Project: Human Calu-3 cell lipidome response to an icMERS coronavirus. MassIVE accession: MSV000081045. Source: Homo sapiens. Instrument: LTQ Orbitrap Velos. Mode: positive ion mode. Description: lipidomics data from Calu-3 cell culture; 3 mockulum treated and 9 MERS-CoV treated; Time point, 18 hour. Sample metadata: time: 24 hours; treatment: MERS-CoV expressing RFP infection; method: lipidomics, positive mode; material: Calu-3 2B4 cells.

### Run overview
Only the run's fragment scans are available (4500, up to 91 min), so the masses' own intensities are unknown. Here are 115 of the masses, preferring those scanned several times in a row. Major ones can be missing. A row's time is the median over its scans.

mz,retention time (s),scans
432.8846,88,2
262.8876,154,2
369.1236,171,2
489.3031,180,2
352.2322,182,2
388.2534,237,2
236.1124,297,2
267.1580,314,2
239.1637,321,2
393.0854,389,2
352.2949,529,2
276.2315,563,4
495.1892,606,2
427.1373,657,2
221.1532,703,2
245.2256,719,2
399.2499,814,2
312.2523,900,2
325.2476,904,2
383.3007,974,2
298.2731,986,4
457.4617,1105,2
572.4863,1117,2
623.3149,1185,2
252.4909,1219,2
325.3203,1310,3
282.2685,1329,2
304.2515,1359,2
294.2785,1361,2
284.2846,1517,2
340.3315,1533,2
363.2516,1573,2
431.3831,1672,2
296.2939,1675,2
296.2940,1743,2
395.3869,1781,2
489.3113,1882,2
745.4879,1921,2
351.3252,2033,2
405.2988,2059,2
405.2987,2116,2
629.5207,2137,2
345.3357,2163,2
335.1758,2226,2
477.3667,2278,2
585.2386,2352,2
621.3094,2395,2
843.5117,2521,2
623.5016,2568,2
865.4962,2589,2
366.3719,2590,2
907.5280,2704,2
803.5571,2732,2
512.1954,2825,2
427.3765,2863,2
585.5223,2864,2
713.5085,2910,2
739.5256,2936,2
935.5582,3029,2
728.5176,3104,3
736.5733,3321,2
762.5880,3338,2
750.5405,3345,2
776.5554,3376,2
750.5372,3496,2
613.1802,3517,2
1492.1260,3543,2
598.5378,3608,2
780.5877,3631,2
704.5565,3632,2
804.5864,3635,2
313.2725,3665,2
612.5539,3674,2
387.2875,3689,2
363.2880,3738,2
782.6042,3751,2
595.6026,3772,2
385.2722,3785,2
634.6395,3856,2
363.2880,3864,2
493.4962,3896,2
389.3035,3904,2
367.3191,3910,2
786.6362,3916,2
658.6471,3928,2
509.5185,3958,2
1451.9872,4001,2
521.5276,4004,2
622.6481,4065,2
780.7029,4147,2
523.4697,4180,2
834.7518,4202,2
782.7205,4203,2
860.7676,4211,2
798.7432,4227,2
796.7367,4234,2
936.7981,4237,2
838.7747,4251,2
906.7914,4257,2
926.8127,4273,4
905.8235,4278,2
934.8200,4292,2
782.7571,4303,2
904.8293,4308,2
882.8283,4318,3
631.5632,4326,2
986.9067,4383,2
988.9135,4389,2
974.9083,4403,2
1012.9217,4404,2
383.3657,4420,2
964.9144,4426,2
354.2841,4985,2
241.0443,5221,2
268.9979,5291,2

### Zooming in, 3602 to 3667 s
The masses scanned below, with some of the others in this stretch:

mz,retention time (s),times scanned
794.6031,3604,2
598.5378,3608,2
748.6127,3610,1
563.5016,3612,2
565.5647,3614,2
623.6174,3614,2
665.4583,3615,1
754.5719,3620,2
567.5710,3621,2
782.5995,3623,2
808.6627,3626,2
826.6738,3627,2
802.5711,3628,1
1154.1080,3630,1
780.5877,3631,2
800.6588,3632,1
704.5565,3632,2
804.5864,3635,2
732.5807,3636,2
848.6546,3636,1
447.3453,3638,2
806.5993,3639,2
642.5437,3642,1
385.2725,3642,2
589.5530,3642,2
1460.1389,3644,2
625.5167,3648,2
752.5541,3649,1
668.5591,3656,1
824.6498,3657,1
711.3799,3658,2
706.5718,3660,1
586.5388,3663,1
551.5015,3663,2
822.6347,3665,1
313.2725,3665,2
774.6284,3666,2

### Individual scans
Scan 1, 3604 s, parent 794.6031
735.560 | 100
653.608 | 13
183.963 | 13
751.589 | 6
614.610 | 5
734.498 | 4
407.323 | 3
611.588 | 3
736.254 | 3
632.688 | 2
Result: Ion formula probably C46H85NO7P+.

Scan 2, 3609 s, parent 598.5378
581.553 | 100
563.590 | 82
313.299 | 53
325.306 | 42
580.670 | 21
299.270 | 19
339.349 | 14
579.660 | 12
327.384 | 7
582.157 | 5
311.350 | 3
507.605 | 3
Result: Ion formula probably C36H72NO5+. This scan alone may not settle the call.

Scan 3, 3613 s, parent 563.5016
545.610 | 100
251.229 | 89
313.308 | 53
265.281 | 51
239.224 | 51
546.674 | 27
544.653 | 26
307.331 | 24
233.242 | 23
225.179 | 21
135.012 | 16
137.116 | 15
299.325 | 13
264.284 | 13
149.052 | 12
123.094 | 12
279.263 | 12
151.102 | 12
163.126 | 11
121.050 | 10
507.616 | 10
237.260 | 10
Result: Ion formula probably C36H67O4+.

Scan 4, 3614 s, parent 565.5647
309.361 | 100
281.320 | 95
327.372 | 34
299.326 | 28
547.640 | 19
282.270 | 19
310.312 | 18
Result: Composition C36H73N2O2+; not identified further. This scan alone may not settle the call. Some main peaks are unassigned, so the spectrum may be mixed.

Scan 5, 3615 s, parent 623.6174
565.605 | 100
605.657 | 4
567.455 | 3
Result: Ion formula probably C38H79N4O2+. This scan alone may not settle the call.

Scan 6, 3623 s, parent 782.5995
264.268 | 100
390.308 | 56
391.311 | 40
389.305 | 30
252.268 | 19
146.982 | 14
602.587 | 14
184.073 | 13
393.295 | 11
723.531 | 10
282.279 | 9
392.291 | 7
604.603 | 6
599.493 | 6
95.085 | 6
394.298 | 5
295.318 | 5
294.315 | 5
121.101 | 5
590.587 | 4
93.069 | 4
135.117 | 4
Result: A weak lead: PE 40:2, C45H86NO8P, [M+H-H2O]+. This scan alone may not settle the call.
Peak formulas, by exact mass:
723.531 C42H76O7P+ (C3H9N lost)
604.603 C40H78NO2+
602.587 C40H76NO2+
590.587 C39H76NO2+
392.291 C20H43NO4P+
389.305 C25H41O3+
294.315 C20H40N+
282.279 C18H36NO+
264.268 C18H34N+
252.268 C17H34N+
184.073 C5H15NO4P+
121.101 C9H13+
95.085 C7H11+
93.069 C7H9+

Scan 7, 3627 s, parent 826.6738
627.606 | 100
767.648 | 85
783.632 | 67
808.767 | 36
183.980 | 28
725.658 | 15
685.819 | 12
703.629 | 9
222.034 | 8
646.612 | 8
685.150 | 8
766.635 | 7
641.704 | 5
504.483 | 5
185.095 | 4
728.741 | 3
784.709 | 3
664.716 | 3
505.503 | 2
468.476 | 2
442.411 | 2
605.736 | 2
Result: Likely the lipid HexCer 42:1;O4 (C48H93NO10, [M+H-H2O]+).

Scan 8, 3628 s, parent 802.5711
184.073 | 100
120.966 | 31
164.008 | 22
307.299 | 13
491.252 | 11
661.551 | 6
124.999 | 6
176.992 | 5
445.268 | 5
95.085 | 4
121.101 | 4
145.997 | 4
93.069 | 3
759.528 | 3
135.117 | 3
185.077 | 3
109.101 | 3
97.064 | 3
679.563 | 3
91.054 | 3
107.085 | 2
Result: Ion formula probably C45H82NNaO7P+. Likely class: Glycerophospholipids.
Peak formulas, by exact mass:
661.551 C43H74NaO3+
491.252 C25H41NaO6P+
445.268 C21H43NaO6P+
307.299 C21H39O+
176.992 C3H7NaO5P+
164.008 C2H8NNaO4P+
121.101 C9H13+
95.085 C7H11+

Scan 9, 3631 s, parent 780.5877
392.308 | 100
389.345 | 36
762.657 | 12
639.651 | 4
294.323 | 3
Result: Ion formula probably C45H83NO7P+. Likely class: Glycerophospholipids. This scan alone may not settle the call.

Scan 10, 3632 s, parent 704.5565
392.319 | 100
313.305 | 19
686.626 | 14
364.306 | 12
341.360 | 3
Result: Composition C39H79NO7P+; not identified further. This scan alone may not settle the call. Some main peaks are unassigned, so the spectrum may be mixed.

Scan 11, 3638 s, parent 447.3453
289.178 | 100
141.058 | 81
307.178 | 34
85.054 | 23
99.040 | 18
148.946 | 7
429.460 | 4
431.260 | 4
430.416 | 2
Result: C28H47O4+; most likely C28H46O4 as [M+H]+. No structure assigned. Some main peaks are unassigned, so the spectrum may be mixed.

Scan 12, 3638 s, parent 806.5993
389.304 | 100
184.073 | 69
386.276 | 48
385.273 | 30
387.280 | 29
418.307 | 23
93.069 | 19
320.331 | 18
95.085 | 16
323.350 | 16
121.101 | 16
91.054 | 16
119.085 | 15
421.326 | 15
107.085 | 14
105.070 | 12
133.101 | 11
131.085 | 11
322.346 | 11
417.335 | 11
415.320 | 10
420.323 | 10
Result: Ion formula probably C47H85NO7P+.
Peak formulas, by exact mass:
420.323 C22H47NO4P+
418.307 C22H45NO4P+
417.335 C27H45O3+
415.320 C27H43O3+
389.304 C25H41O3+
385.273 C25H37O3+
322.346 C22H44N+
320.331 C22H42N+
184.073 C5H15NO4P+
133.101 C10H13+
131.085 C10H11+
121.101 C9H13+
119.085 C9H11+
107.085 C8H11+
105.070 C8H9+
95.085 C7H11+
93.069 C7H9+
91.054 C7H7+

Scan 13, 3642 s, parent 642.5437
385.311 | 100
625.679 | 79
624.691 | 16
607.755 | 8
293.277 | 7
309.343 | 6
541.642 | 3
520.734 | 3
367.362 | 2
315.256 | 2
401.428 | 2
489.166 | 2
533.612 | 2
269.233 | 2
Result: Ion formula probably C41H72NO4+.
Peak formulas, by exact mass:
385.311 C26H41O2+

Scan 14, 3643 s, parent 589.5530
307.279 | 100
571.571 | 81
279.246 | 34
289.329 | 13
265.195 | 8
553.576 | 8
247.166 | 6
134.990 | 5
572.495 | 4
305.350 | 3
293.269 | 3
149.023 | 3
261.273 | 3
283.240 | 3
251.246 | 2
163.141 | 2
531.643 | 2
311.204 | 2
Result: Composition C39H73O3+; not identified further. This scan alone may not settle the call. Some main peaks are unassigned, so the spectrum may be mixed.

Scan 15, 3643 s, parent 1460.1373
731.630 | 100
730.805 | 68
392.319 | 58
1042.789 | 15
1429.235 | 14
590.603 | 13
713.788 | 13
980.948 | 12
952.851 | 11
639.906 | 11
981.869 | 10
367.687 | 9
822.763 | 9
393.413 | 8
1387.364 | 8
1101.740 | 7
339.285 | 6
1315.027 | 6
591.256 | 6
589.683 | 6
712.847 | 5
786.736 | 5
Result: Ion formula probably C82H161N2O14P2+. This ion alone may not settle the call. Some main peaks are unassigned, so the spectrum may be mixed.

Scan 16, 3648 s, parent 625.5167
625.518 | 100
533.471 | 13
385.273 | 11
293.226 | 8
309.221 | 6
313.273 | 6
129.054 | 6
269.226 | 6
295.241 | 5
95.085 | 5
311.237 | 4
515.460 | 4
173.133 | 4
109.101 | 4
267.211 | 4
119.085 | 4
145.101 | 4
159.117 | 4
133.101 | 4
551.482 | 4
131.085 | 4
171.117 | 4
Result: Ion formula probably C41H69O4+.
Peak formulas, by exact mass:
625.518 C41H69O4+ (precursor)
551.482 C38H63O2+ (C3H6O2 lost)
533.471 C38H61O+ (C3H8O3 lost)
515.460 C38H59+
385.273 C25H37O3+
313.273 C19H37O3+
311.237 C22H31O+
309.221 C22H29O+
295.241 C22H31+
293.226 C22H29+
269.226 C20H29+
267.211 C20H27+
173.133 C13H17+
171.117 C13H15+
159.117 C12H15+
145.101 C11H13+
133.101 C10H13+
131.085 C10H11+
129.054 C6H9O3+
119.085 C9H11+
109.101 C8H13+
95.085 C7H11+

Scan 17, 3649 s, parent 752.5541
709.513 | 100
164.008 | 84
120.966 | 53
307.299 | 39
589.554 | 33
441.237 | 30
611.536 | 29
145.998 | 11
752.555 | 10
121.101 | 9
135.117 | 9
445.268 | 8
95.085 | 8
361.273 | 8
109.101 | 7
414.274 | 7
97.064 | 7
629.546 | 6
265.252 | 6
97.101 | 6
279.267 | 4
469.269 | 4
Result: Neutral losses: C2H8NO4P to 611.536. Low-mass fragments fit 135.117 C10H15+, 121.101 C9H13+, 109.101 C8H13+, 97.101 C7H13+, 97.064 C6H9O+, 95.085 C7H11+. No formula scored well. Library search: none.

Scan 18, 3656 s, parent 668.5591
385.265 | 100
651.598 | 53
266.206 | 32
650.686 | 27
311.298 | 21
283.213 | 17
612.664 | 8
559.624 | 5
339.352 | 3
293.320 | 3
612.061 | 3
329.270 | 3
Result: Ion formula probably C43H74NO4+. This scan alone may not settle the call.

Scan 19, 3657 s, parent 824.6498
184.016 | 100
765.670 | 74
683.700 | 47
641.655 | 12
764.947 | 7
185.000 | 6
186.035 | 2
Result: A weak lead: PC O-40:4, C48H90NO7P, [M+H]+.

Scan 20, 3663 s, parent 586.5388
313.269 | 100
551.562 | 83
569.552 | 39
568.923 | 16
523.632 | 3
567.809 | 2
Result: Composition C35H72NO5+; not identified further. Some main peaks are unassigned, so the spectrum may be mixed.

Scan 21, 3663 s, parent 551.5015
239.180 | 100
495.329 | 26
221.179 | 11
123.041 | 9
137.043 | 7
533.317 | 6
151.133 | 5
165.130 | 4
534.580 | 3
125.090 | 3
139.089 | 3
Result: Ion formula probably C35H67O4+.
Peak formulas, by exact mass:
239.180 C18H23+

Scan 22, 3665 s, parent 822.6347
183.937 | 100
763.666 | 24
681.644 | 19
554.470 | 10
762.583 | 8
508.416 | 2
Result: Ion formula probably C48H89NO7P+. This scan alone may not settle the call. Some main peaks are unassigned, so the spectrum may be mixed.

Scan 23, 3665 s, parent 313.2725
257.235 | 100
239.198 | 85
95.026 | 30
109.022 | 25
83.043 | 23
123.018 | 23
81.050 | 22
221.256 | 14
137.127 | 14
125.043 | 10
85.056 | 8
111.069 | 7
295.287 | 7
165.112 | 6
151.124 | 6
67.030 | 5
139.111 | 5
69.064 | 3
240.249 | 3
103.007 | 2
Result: Ion formula probably C19H37O3+. This scan alone may not settle the call.

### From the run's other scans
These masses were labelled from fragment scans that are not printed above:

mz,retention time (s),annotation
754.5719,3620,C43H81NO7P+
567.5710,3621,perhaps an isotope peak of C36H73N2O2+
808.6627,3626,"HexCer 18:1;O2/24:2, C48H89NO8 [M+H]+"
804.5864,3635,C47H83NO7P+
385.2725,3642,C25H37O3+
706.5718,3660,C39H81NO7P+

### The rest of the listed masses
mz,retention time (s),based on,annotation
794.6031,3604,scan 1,tentatively C46H85NO7P+
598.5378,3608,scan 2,tentatively C36H72NO5+
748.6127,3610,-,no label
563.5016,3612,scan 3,tentatively C36H67O4+
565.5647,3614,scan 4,probably C36H73N2O2+ (the spectrum may be mixed)
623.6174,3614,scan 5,tentatively C38H79N4O2+
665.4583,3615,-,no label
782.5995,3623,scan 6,"tentatively PE 40:2, C45H86NO8P [M+H-H2O]+"
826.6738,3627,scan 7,"likely HexCer 42:1;O4, C48H93NO10 [M+H-H2O]+"
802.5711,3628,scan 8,tentatively C45H82NNaO7P+
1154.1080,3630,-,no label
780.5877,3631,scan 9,tentatively C45H83NO7P+
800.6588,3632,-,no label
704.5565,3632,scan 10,probably C39H79NO7P+ (the spectrum may be mixed)
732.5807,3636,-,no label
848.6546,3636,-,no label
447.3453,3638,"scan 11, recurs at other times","probably C28H46O4 [M+H]+ (the spectrum may be mixed) (perhaps background, or a peak's tail)"
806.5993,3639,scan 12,tentatively C47H85NO7P+
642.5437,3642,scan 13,tentatively C41H72NO4+
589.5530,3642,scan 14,probably C39H73O3+ (the spectrum may be mixed)
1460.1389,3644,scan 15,tentatively C82H161N2O14P2+ (the spectrum may be mixed)
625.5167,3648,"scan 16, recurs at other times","tentatively C41H69O4+ (perhaps background, or a peak's tail)"
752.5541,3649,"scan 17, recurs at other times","no label (perhaps background, or a peak's tail)"
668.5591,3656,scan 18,tentatively C43H74NO4+
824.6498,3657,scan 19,"tentatively PC O-40:4, C48H90NO7P [M+H]+"
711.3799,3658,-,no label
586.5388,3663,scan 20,probably C35H72NO5+ (the spectrum may be mixed)
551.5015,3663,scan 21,tentatively C35H67O4+
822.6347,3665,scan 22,tentatively C48H89NO7P+ (the spectrum may be mixed)
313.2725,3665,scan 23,tentatively C19H37O3+
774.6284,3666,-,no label